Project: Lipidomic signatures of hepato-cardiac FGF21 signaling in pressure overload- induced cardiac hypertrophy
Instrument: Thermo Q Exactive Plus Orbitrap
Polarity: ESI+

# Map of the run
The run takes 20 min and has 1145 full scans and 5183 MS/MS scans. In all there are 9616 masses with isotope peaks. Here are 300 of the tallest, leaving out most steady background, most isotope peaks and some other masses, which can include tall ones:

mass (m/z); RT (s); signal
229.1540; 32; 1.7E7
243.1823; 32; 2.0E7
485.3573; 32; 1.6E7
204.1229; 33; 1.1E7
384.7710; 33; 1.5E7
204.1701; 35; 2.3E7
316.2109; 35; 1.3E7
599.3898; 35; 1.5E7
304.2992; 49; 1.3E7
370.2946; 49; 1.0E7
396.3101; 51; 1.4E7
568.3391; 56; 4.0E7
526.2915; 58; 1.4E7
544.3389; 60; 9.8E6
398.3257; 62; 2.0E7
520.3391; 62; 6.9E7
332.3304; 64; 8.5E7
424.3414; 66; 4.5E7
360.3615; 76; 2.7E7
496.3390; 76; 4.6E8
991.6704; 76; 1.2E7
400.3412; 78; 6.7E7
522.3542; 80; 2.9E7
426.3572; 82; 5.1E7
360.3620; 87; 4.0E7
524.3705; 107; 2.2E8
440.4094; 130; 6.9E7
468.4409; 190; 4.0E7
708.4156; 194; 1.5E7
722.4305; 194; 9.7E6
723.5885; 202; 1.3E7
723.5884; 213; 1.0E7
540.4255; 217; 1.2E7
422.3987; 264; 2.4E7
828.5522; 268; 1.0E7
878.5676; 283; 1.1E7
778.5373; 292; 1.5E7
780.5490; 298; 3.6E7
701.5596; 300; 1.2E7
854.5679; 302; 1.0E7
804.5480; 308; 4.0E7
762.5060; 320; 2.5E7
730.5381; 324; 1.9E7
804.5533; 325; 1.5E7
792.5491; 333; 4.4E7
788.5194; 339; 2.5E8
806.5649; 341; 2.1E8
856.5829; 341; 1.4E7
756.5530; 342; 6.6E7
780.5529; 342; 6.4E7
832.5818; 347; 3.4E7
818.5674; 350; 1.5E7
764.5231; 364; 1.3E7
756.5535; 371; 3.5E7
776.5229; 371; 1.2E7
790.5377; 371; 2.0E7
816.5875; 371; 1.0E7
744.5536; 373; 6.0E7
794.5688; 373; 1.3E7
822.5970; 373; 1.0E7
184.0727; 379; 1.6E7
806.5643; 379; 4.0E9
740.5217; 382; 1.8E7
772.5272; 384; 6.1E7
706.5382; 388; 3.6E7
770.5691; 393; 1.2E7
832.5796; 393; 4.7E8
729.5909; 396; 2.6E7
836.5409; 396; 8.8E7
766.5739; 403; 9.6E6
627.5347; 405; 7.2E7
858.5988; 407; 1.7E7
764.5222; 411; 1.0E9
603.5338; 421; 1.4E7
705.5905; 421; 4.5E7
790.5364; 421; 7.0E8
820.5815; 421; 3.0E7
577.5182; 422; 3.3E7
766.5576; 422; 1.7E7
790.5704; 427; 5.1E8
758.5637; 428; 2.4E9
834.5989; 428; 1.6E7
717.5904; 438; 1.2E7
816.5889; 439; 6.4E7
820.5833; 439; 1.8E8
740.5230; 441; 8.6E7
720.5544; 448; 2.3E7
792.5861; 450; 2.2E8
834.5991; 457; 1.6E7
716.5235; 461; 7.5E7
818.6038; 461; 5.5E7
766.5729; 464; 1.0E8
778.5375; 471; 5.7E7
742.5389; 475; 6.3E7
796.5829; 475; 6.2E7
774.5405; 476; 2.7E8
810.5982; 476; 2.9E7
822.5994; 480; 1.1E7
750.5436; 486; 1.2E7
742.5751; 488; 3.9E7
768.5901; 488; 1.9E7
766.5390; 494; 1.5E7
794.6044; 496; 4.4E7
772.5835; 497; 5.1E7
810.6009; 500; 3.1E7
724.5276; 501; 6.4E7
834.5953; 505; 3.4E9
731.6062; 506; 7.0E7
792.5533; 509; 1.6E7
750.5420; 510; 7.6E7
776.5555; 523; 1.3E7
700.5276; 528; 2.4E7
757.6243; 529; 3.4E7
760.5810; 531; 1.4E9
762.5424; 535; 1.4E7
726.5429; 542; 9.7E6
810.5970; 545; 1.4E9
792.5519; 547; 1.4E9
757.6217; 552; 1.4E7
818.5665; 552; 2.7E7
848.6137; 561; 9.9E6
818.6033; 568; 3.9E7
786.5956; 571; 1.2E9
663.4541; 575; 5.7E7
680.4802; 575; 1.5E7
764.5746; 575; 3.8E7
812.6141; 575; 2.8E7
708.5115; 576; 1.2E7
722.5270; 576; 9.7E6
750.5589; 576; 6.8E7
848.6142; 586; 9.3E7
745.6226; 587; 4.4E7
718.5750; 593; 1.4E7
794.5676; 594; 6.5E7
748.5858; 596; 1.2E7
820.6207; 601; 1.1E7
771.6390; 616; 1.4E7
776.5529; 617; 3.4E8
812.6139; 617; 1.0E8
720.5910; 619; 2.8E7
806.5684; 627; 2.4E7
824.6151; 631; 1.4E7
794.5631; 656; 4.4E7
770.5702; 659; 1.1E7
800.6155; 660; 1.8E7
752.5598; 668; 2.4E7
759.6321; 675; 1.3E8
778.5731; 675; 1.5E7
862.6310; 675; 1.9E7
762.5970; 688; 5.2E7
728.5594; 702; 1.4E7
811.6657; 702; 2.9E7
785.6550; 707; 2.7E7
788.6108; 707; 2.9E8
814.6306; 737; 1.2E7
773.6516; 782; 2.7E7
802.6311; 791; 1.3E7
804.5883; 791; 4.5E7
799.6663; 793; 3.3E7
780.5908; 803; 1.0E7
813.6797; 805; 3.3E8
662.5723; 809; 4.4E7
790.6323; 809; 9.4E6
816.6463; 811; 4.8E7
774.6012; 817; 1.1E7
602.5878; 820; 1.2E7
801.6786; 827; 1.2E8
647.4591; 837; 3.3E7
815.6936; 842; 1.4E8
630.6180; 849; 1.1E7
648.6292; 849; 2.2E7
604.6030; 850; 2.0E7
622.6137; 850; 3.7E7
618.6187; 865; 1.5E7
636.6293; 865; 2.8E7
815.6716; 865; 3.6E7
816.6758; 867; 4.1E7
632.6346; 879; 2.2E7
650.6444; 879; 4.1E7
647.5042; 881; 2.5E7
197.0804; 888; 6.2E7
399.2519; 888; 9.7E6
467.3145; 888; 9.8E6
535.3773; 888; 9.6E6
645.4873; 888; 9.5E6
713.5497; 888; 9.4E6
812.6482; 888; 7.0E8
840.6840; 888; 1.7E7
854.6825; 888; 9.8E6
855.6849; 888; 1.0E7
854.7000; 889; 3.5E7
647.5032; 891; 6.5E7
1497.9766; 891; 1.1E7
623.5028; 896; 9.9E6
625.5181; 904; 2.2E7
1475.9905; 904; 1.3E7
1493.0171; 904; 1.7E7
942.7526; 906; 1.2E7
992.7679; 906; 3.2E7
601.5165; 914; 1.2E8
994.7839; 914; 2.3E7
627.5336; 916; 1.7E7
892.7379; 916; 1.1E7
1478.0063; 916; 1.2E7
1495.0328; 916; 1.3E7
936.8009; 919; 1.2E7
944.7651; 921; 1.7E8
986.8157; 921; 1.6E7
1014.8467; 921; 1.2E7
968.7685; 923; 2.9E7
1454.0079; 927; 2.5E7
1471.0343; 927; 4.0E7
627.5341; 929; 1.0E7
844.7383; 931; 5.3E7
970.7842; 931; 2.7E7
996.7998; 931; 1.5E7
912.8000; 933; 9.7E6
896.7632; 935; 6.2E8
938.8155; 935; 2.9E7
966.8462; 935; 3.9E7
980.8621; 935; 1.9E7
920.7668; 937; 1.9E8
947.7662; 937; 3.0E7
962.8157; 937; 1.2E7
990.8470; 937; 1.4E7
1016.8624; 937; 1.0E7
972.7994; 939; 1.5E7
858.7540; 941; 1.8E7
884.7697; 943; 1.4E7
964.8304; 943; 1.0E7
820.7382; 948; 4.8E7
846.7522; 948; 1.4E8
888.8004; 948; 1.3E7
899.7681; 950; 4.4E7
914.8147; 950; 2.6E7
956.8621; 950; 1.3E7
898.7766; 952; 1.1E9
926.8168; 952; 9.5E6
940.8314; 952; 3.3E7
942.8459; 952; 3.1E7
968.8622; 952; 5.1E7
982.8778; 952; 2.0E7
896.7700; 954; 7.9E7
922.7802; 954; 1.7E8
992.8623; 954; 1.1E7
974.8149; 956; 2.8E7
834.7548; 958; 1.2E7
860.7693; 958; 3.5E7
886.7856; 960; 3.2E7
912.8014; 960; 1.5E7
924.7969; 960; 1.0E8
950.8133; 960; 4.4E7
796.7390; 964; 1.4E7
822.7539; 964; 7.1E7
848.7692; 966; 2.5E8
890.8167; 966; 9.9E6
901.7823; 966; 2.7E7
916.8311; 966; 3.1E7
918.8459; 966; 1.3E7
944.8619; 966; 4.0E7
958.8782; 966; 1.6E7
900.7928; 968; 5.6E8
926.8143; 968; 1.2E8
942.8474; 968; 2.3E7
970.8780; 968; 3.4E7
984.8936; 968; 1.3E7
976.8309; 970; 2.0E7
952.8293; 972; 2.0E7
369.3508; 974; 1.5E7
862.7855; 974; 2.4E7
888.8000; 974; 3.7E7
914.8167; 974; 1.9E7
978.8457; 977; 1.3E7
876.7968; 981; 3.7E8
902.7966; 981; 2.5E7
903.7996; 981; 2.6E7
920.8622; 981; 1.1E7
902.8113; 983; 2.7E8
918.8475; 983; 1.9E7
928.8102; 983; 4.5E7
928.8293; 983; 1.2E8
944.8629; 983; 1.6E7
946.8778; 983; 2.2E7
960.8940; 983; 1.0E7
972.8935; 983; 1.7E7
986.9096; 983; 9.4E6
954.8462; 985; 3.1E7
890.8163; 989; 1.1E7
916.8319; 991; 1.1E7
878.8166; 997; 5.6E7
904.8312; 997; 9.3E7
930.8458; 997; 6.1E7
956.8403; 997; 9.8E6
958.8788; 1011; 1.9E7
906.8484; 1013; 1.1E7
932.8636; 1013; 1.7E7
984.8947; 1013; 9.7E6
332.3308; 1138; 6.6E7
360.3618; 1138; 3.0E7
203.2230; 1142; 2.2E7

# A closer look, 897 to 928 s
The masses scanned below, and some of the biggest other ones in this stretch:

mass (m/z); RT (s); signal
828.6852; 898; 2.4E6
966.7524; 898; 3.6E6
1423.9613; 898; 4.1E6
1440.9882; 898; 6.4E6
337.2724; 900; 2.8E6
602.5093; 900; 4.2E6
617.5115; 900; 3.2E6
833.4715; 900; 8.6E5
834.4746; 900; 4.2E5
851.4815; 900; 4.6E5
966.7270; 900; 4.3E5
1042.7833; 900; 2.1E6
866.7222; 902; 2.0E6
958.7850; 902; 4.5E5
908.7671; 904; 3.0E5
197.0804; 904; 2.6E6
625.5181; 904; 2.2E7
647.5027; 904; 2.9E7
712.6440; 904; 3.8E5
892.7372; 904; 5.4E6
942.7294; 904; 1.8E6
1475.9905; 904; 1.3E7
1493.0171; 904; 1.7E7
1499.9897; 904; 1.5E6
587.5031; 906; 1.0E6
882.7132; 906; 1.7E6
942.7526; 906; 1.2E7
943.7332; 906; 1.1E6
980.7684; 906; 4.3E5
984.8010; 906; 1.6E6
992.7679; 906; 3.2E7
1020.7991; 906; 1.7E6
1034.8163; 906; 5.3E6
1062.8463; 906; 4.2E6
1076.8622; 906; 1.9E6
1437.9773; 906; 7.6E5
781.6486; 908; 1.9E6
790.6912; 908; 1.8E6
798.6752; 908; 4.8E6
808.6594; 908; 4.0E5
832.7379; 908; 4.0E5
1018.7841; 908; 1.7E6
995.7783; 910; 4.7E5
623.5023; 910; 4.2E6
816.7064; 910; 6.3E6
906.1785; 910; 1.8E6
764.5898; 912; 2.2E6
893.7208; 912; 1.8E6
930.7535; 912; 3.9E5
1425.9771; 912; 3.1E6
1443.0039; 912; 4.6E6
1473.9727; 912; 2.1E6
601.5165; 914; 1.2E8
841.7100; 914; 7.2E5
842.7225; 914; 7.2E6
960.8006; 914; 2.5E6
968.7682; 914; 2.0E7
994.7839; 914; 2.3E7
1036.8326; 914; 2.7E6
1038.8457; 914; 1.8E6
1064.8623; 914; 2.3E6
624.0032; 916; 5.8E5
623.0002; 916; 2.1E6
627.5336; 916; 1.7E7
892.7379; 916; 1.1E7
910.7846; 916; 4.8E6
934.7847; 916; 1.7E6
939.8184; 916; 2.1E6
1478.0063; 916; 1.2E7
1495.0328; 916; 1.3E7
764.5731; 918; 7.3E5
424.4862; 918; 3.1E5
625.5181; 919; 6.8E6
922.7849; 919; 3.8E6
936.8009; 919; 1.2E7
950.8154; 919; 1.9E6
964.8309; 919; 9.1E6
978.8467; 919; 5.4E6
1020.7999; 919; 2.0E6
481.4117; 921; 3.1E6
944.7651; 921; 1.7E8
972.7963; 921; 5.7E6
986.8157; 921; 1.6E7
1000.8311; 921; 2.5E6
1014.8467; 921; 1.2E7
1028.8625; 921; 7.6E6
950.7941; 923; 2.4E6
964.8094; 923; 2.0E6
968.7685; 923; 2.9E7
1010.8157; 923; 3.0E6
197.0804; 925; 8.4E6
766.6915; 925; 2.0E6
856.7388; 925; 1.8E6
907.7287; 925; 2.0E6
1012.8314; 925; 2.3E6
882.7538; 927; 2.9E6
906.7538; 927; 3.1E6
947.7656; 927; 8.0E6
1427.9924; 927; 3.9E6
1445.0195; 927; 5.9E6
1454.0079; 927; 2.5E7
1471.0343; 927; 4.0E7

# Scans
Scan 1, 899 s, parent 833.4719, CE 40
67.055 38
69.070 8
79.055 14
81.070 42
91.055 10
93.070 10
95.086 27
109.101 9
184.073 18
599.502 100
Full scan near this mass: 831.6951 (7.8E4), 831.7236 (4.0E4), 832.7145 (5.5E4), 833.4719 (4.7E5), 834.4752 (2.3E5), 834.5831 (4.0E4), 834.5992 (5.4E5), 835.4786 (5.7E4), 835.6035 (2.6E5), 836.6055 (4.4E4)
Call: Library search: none. No formula scored well. Low-mass fragments fit 109.101 C8H13+, 95.086 C7H11+, 93.070 C7H9+, 91.055 C7H7+, 81.070 C6H9+, 79.055 C6H7+, 69.070 C5H9+, 67.055 C5H7+.

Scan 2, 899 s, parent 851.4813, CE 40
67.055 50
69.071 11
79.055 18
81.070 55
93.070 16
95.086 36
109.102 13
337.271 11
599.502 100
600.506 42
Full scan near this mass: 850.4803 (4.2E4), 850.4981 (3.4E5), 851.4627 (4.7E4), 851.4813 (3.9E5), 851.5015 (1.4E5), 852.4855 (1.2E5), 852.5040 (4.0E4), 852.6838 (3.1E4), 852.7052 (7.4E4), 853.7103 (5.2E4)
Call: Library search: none. No formula scored well. Low-mass fragments fit 109.102 C8H13+, 95.086 C7H11+, 93.070 C7H9+, 81.070 C6H9+, 79.055 C6H7+, 69.071 C5H9+, 67.055 C5H7+.

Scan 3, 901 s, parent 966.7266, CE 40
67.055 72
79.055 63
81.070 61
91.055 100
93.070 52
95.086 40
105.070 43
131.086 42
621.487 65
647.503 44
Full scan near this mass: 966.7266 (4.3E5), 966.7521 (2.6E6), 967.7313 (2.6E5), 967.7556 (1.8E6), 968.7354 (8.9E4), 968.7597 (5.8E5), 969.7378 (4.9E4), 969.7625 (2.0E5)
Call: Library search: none. No formula scored well. Low-mass fragments fit 131.086 C10H11+, 105.070 C8H9+, 95.086 C7H11+, 93.070 C7H9+, 91.055 C7H7+, 81.070 C6H9+, 79.055 C6H7+, 67.055 C5H7+. The spectrum may be mixed.

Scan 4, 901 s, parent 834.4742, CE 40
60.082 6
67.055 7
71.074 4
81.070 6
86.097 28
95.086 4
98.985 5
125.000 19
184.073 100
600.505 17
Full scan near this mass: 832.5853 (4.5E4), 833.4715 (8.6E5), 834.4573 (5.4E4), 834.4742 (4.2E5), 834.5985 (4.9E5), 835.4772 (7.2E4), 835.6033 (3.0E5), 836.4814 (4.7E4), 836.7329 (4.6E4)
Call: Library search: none. No formula scored well. Low-mass fragments fit 86.097 C5H12N+, 81.070 C6H9+, 67.055 C5H7+, 60.082 C3H10N+. The spectrum may be mixed.

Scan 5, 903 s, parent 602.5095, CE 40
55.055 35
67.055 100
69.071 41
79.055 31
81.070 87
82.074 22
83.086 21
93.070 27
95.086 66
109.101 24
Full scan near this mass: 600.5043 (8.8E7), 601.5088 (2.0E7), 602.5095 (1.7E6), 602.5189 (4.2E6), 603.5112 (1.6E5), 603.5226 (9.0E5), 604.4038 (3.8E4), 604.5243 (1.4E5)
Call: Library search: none. No formula scored well. Low-mass fragments fit 109.101 C8H13+, 95.086 C7H11+, 93.070 C7H9+, 83.086 C6H11+, 81.070 C6H9+, 79.055 C6H7+, 69.071 C5H9+, 67.055 C5H7+, 55.055 C4H7+. The spectrum may be mixed.

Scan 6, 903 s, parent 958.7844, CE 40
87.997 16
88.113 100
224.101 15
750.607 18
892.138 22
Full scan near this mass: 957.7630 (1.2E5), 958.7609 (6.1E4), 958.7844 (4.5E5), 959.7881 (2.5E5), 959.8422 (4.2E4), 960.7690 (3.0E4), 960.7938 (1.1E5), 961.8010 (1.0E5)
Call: Best ion formula, uncertain: C62H104NO6+.
Peak formulas, by exact mass:
750.607: C48H80NO5+

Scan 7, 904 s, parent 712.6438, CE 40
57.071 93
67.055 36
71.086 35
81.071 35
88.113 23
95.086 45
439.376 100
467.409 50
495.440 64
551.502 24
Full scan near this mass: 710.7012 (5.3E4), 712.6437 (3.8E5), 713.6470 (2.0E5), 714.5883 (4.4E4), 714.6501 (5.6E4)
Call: Composition C43H86NO6+; not identified further. Class: Glycerolipids.
Peak formulas, by exact mass:
57.071: C4H9+
67.055: C5H7+
71.086: C5H11+
81.071: C6H9+
95.086: C7H11+
467.409: C29H55O4+
495.440: C31H59O4+
551.502: C35H67O4+

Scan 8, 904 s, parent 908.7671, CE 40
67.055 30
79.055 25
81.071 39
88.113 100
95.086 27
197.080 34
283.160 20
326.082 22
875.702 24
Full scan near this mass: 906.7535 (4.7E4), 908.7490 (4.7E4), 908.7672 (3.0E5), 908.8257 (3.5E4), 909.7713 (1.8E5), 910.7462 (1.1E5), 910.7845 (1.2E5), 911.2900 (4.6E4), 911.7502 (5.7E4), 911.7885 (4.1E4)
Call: Best ion formula, uncertain: C58H102NO6+.
Peak formulas, by exact mass:
67.055: C5H7+
79.055: C6H7+
81.071: C6H9+
95.086: C7H11+
197.080: C10H13O4+

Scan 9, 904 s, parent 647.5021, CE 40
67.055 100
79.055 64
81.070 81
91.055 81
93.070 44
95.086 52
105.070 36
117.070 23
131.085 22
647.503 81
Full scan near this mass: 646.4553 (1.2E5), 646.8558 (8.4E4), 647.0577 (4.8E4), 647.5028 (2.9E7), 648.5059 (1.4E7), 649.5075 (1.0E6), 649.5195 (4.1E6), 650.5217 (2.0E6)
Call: Ion C43H67O4+, likely [M+H-H2O]+ of C43H68O5; structure open.
Peak formulas, by exact mass:
67.055: C5H7+
79.055: C6H7+
81.070: C6H9+
91.055: C7H7+
93.070: C7H9+
95.086: C7H11+
105.070: C8H9+
117.070: C9H9+
131.085: C10H11+
647.503: C43H67O4+ precursor

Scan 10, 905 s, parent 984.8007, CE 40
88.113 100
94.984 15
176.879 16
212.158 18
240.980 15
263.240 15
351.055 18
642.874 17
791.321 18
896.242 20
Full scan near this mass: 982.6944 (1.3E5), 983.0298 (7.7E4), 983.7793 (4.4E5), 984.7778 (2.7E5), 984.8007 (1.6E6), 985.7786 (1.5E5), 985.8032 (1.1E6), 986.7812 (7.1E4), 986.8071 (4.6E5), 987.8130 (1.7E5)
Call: Best ion formula, uncertain: C62H107NNaO6+. Another ion of the same compound would help confirm this. Much of the strong signal is not assigned to this ion.

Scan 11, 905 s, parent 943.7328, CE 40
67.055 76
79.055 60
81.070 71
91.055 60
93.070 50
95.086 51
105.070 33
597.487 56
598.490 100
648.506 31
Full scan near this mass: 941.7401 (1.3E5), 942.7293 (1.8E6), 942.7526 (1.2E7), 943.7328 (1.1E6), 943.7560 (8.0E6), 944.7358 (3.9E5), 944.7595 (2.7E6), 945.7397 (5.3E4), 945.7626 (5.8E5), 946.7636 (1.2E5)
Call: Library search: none. No formula scored well. Low-mass fragments fit 105.070 C8H9+, 95.086 C7H11+, 93.070 C7H9+, 91.055 C7H7+, 81.070 C6H9+, 79.055 C6H7+, 67.055 C5H7+. The spectrum may be mixed.

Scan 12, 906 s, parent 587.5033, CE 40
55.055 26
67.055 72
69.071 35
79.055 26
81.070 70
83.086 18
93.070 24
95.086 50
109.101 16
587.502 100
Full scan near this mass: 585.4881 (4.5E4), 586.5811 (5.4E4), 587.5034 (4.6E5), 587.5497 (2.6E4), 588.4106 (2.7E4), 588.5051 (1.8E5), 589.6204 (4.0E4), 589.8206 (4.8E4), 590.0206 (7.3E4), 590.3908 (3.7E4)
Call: Best ion formula, uncertain: C38H67O4+.
Peak formulas, by exact mass:
55.055: C4H7+
67.055: C5H7+
69.071: C5H9+
79.055: C6H7+
81.070: C6H9+
83.086: C6H11+
93.070: C7H9+
95.086: C7H11+
109.101: C8H13+
587.502: C38H67O4+ precursor

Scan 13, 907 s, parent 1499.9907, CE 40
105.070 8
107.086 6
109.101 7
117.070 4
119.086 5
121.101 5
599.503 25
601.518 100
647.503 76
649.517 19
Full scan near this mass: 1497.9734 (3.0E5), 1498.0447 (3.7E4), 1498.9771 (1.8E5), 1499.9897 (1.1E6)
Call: Best ion formula, uncertain: C85H143O17P2+. The selected precursor is its M+2 isotope peak.

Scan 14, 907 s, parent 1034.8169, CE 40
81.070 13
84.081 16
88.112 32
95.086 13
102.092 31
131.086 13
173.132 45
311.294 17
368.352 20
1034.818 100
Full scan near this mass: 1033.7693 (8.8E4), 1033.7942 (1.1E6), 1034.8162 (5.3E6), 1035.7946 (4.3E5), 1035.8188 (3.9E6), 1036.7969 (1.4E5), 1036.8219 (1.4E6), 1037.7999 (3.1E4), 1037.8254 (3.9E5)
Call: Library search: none. No formula scored well. Low-mass fragments fit 173.132 C13H17+, 131.086 C10H11+, 95.086 C7H11+, 88.112 C5H14N+, 84.081 C5H10N+, 81.070 C6H9+.

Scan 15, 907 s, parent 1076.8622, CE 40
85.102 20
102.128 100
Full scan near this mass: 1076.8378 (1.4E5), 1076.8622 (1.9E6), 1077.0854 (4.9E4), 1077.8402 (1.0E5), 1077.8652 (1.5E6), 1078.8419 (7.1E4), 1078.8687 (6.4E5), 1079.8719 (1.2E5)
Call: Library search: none. No formula scored well. Low-mass fragments fit 102.128 C6H16N+, 85.102 C6H13+.

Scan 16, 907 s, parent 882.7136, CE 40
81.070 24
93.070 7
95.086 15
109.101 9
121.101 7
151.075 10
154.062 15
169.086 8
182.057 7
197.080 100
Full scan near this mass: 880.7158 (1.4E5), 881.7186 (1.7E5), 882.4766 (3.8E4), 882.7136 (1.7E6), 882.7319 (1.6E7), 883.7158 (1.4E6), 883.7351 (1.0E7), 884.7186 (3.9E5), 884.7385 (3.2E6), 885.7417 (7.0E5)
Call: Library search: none. No formula scored well. Low-mass fragments fit 121.101 C9H13+, 109.101 C8H13+, 95.086 C7H11+, 93.070 C7H9+, 81.070 C6H9+. The spectrum may be mixed.

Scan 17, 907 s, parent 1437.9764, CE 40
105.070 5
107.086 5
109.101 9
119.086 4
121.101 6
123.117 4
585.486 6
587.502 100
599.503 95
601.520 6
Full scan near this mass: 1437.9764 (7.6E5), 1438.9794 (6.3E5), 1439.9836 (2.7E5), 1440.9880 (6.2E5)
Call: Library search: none. No formula scored well. Low-mass fragments fit 121.101 C9H13+, 109.101 C8H13+, 107.086 C8H11+, 105.070 C8H9+.

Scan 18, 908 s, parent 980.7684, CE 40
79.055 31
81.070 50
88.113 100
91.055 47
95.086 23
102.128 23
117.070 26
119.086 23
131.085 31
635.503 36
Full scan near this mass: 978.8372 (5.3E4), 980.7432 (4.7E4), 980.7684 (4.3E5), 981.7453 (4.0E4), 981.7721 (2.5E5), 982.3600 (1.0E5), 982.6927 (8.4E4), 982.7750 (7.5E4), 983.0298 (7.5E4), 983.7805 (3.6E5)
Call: Composition C64H102NO6+; not identified further. Class: Glycerolipids.
Peak formulas, by exact mass:
79.055: C6H7+
81.070: C6H9+
91.055: C7H7+
95.086: C7H11+
117.070: C9H9+
119.086: C9H11+
131.085: C10H11+
635.503: C42H67O4+

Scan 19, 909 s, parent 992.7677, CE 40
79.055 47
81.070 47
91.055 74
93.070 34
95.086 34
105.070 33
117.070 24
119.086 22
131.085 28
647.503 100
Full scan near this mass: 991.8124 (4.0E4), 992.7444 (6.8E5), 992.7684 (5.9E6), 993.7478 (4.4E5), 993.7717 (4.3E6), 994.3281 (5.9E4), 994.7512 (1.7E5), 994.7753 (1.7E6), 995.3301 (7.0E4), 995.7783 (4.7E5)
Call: Level 3: TG 62:14 | C65H98O6 | [M+NH4]+.
Peak formulas, by exact mass:
79.055: C6H7+
81.070: C6H9+
91.055: C7H7+
93.070: C7H9+
95.086: C7H11+
105.070: C8H9+
117.070: C9H9+
119.086: C9H11+
131.085: C10H11+
647.503: C43H67O4+

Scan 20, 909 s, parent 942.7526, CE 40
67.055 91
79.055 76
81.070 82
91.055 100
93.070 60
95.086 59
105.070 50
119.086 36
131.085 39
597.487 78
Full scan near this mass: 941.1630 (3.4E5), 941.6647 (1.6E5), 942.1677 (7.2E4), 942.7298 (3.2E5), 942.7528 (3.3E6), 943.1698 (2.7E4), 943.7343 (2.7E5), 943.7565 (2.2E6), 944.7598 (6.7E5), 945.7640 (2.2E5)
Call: Lipid: TG 58:11 (C61H96O6, [M+NH4]+).
Peak formulas, by exact mass:
67.055: C5H7+
79.055: C6H7+
81.070: C6H9+
91.055: C7H7+
93.070: C7H9+
95.086: C7H11+
105.070: C8H9+
119.086: C9H11+
131.085: C10H11+
597.487: C39H65O4+

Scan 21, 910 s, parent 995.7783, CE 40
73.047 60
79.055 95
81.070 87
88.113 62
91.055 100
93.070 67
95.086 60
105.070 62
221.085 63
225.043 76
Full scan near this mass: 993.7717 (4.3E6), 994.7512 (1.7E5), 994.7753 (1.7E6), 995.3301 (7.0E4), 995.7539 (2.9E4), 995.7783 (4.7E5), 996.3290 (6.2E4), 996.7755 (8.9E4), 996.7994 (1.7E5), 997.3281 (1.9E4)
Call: Composition C64H103N2O6+; not identified further. Another ion of the same compound would help confirm this.
Peak formulas, by exact mass:
79.055: C6H7+
81.070: C6H9+
88.113: C5H14N+
91.055: C7H7+
93.070: C7H9+
95.086: C7H11+
105.070: C8H9+
221.085: C15H11NO+•
225.043: C13H7NO3+•

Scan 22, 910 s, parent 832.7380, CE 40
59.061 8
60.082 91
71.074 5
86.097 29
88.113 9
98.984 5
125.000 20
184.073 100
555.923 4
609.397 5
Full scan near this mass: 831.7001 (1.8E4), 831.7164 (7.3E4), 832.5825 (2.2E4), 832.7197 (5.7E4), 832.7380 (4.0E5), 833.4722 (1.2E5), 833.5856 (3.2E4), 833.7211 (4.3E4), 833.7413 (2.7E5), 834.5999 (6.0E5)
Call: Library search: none. No formula scored well. Low-mass fragments fit 88.113 C5H14N+, 86.097 C5H12N+, 60.082 C3H10N+, 59.061 C2H7N2+.

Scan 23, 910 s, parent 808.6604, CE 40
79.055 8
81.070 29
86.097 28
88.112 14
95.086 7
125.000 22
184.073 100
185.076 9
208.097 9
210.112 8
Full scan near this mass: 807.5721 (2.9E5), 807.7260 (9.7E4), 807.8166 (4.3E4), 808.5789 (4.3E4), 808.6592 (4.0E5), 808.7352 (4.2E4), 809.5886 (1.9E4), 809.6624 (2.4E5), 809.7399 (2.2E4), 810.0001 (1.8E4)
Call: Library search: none. No formula scored well. Low-mass fragments fit 95.086 C7H11+, 88.112 C5H14N+, 86.097 C5H12N+, 81.070 C6H9+, 79.055 C6H7+.

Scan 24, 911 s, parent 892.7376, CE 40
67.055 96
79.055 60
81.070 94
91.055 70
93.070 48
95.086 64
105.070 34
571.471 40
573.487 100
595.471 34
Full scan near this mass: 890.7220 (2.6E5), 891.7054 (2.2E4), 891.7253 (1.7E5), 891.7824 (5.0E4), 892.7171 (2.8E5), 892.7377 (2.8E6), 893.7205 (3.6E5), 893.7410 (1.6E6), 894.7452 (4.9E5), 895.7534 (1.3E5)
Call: triacylglycerol; TG 54:8; C57H94O6; [M+NH4]+.
Peak formulas, by exact mass:
67.055: C5H7+
79.055: C6H7+
81.070: C6H9+
91.055: C7H7+
93.070: C7H9+
95.086: C7H11+
105.070: C8H9+
571.471: C37H63O4+
573.487: C37H65O4+
595.471: C39H63O4+

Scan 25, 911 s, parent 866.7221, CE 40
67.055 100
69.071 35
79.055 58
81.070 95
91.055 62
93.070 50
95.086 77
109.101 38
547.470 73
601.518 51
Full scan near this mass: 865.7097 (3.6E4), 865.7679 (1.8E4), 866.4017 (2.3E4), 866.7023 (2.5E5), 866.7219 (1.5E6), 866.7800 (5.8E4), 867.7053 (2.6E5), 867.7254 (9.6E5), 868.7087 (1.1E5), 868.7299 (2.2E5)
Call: Best ion formula, uncertain: C53H97NNaO6+. Another ion of the same compound would help confirm this.
Peak formulas, by exact mass:
67.055: C5H7+
69.071: C5H9+
79.055: C6H7+
81.070: C6H9+
91.055: C7H7+
93.070: C7H9+
95.086: C7H11+
109.101: C8H13+
547.470: C33H64NaO4+

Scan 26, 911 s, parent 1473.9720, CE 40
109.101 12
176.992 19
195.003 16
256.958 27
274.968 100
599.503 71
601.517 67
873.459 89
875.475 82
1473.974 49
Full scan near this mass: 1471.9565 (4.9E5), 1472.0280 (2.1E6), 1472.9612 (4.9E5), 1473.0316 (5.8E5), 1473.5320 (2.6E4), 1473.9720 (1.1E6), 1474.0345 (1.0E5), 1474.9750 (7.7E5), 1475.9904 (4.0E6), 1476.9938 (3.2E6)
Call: Likely the lipid CL 72:7 (C81H144O17P2, [M+Na]+). Much of the strong signal is not assigned to this ion.

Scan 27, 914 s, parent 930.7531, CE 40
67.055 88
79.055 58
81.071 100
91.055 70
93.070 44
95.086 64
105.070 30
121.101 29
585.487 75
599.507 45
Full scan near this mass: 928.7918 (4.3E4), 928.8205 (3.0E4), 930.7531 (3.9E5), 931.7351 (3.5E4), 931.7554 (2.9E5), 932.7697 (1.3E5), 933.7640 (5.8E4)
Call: Composition C60H100NO6+; not identified further. Class: Glycerolipids.
Peak formulas, by exact mass:
67.055: C5H7+
79.055: C6H7+
81.071: C6H9+
91.055: C7H7+
93.070: C7H9+
95.086: C7H11+
105.070: C8H9+
121.101: C9H13+
585.487: C38H65O4+
599.507: C39H67O4+

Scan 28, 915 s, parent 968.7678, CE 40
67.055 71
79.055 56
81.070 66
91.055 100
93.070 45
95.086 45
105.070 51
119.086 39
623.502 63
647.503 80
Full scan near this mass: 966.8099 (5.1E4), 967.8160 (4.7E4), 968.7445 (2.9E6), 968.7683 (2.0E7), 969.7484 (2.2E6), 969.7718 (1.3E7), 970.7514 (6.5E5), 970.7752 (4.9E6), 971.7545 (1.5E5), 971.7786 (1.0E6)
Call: Lipid: TG 60:12 (C63H98O6, [M+NH4]+).
Peak formulas, by exact mass:
67.055: C5H7+
79.055: C6H7+
81.070: C6H9+
91.055: C7H7+
93.070: C7H9+
95.086: C7H11+
105.070: C8H9+
119.086: C9H11+
623.502: C41H67O4+
647.503: C43H67O4+

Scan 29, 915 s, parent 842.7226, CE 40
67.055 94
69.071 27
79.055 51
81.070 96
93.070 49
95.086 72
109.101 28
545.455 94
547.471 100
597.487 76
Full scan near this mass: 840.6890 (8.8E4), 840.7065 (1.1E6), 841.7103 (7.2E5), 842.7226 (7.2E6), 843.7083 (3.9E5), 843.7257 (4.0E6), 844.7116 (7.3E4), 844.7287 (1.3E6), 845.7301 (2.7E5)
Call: Lipid: TG 50:5 (C53H92O6, [M+NH4]+).
Peak formulas, by exact mass:
67.055: C5H7+
69.071: C5H9+
79.055: C6H7+
81.070: C6H9+
93.070: C7H9+
95.086: C7H11+
109.101: C8H13+
545.455: C35H61O4+
547.471: C35H63O4+
597.487: C39H65O4+

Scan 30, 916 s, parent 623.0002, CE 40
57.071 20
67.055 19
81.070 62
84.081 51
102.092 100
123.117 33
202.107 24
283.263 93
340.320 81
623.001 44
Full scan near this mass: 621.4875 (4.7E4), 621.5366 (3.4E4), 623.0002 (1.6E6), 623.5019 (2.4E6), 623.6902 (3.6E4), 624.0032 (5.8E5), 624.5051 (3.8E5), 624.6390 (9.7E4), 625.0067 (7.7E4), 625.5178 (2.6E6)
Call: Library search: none. No formula scored well. Low-mass fragments fit 123.117 C9H15+, 84.081 C5H10N+, 81.070 C6H9+, 67.055 C5H7+, 57.071 C4H9+.

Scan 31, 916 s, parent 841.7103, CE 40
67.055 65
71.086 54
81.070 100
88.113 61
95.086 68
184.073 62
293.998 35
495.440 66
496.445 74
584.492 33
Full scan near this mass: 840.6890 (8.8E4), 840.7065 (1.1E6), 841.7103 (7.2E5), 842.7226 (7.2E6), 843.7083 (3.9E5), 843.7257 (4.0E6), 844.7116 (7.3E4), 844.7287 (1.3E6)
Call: Level 3: SM 44:2;O2 | C49H97N2O6P | [M+H]+.
Peak formulas, by exact mass:
67.055: C5H7+
71.086: C5H11+
81.070: C6H9+
88.113: C5H14N+
95.086: C7H11+

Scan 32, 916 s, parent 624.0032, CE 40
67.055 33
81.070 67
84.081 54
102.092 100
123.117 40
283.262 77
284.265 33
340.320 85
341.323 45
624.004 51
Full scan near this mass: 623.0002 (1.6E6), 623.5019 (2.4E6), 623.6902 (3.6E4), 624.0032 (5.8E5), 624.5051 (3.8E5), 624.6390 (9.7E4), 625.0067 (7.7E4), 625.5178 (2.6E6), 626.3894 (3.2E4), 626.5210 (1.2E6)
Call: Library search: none. No formula scored well. Low-mass fragments fit 123.117 C9H15+, 84.081 C5H10N+, 81.070 C6H9+, 67.055 C5H7+.

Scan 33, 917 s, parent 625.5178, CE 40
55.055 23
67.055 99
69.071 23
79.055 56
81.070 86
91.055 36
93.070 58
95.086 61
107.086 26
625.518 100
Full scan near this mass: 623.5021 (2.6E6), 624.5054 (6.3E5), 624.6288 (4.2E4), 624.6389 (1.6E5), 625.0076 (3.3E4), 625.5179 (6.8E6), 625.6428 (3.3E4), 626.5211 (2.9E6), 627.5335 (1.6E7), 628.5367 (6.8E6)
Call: Ion C41H69O4+, likely [M+H-H2O]+ of C41H70O5; structure open. Class: Glycerolipids.
Peak formulas, by exact mass:
55.055: C4H7+
67.055: C5H7+
69.071: C5H9+
79.055: C6H7+
81.070: C6H9+
91.055: C7H7+
93.070: C7H9+
95.086: C7H11+
107.086: C8H11+
625.518: C41H69O4+ precursor

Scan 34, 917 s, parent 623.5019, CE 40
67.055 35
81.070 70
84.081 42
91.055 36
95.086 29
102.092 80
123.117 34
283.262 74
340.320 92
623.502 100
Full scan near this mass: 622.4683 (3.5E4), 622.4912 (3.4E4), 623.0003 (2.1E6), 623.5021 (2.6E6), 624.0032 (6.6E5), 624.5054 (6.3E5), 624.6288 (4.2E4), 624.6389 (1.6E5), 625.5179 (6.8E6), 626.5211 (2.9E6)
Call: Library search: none. No formula scored well. Low-mass fragments fit 123.117 C9H15+, 95.086 C7H11+, 91.055 C7H7+, 84.081 C5H10N+, 81.070 C6H9+, 67.055 C5H7+.

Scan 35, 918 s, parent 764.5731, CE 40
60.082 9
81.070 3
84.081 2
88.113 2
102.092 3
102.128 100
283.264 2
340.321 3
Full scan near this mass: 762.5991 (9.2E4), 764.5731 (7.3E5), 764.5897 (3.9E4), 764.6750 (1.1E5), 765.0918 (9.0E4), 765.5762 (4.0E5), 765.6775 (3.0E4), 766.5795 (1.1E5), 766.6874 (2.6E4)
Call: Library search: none. No formula scored well. Low-mass fragments fit 102.128 C6H16N+, 60.082 C3H10N+.

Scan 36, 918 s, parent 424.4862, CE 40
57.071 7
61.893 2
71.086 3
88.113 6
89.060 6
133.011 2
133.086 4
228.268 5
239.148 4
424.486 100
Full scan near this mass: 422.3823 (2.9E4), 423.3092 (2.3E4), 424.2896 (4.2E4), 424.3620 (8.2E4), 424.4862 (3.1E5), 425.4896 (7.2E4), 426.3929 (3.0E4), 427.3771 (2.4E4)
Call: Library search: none. No formula scored well. Low-mass fragments fit 89.060 C4H9O2+, 88.113 C5H14N+, 71.086 C5H11+, 57.071 C4H9+.

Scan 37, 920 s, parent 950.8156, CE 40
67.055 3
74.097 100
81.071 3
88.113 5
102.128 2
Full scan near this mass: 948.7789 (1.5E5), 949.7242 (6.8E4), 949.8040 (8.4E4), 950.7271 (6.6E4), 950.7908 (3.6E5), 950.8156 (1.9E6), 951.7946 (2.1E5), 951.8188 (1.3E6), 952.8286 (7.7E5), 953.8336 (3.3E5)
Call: Composition C61H108NO6+; not identified further. Class: Glycerolipids.

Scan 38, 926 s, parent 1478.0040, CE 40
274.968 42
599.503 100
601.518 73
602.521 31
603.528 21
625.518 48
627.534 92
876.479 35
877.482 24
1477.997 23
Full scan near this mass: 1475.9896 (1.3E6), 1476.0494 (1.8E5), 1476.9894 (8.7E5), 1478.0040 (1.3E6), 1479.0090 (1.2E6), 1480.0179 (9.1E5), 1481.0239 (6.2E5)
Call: Best ion formula, uncertain: C81H146NaO17P2+. The selected precursor is its M+2 isotope peak.

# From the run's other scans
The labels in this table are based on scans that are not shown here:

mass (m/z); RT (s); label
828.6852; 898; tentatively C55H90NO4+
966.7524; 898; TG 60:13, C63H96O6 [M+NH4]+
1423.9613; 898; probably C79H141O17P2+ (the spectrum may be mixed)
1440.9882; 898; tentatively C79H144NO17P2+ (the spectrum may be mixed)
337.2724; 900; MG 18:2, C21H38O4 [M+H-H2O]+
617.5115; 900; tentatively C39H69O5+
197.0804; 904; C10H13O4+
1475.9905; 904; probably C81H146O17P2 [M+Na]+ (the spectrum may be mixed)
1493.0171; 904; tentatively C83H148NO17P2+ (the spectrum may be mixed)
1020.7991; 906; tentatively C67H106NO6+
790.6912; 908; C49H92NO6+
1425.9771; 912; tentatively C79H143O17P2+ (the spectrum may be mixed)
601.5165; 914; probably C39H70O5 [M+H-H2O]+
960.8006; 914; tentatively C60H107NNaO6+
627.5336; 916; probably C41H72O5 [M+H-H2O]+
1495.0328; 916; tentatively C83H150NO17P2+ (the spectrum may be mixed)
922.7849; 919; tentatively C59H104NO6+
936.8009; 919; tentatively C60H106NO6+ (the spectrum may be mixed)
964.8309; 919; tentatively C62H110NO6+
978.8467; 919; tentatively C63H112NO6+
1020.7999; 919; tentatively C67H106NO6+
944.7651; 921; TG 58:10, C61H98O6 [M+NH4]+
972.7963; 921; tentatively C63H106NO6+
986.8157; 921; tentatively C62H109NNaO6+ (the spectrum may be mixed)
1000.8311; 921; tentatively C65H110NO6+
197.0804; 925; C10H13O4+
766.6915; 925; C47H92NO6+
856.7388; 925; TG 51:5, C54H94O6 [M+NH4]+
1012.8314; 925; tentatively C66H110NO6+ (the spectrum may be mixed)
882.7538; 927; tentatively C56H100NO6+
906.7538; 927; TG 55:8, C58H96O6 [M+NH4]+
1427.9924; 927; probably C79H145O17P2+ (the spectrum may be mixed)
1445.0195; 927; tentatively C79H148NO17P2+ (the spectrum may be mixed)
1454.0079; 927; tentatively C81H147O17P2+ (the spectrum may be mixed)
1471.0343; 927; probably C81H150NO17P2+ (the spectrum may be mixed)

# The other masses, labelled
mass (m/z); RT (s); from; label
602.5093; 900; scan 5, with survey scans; probably an isotope peak of 599.5026
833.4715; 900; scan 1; unlabelled
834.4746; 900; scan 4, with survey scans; probably an isotope peak of 833.4715
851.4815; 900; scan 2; unlabelled
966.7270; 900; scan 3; unlabelled
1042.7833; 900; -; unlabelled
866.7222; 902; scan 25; tentatively C53H97NNaO6+
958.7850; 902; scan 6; tentatively C62H104NO6+
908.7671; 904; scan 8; tentatively C58H102NO6+
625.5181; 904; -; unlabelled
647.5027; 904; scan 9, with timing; C43H67O4+, probably an in-source fragment of the molecule that gives 992.7679 (TG 62:14)
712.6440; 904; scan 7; C43H86NO6+
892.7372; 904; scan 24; TG 54:8, C57H94O6 [M+NH4]+
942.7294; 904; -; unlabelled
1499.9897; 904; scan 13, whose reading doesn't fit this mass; unlabelled
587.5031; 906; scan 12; tentatively C38H67O4+
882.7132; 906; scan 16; unlabelled
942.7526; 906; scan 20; TG 58:11, C61H96O6 [M+NH4]+
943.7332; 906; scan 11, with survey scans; probably an isotope peak of 942.7294
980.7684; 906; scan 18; C64H102NO6+
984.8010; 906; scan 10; tentatively C62H107NNaO6+ (the spectrum may be mixed)
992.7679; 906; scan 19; TG 62:14, C65H98O6 [M+NH4]+
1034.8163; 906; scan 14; unlabelled
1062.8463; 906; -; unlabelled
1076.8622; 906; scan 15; unlabelled
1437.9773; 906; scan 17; unlabelled
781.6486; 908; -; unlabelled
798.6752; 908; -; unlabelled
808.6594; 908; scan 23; unlabelled
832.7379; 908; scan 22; unlabelled
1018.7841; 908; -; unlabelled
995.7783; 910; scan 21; probably C64H103N2O6+
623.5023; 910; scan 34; unlabelled
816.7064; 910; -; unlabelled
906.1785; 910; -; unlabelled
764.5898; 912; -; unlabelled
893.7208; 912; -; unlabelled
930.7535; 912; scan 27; C60H100NO6+
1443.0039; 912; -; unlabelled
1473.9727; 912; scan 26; likely CL 72:7, C81H144O17P2 [M+Na]+ (the spectrum may be mixed)
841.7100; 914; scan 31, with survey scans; probably an isotope peak of 840.7064, and not the ion that its scan alone suggests
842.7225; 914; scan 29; TG 50:5, C53H92O6 [M+NH4]+
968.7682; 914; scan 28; TG 60:12, C63H98O6 [M+NH4]+
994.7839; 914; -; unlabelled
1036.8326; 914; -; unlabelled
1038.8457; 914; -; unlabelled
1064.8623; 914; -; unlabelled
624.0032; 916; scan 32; unlabelled
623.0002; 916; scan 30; unlabelled
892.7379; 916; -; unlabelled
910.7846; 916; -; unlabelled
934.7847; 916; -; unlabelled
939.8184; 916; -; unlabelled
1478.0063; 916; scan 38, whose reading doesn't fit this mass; unlabelled
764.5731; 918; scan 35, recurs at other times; unlabelled (perhaps background, or a peak's tail)
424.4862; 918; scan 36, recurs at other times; unlabelled (perhaps background, or a peak's tail)
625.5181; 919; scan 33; probably C41H70O5 [M+H-H2O]+
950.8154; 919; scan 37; C61H108NO6+
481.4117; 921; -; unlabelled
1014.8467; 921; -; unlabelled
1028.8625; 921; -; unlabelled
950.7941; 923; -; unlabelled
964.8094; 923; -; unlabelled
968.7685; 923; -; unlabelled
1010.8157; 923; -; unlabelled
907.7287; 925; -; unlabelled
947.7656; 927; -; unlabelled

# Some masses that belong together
- At 906 s, 2 masses probably come from one molecule, TG 62:14 (C65H98O6): 992.7679 [M+NH4]+ and 647.5027 fragment.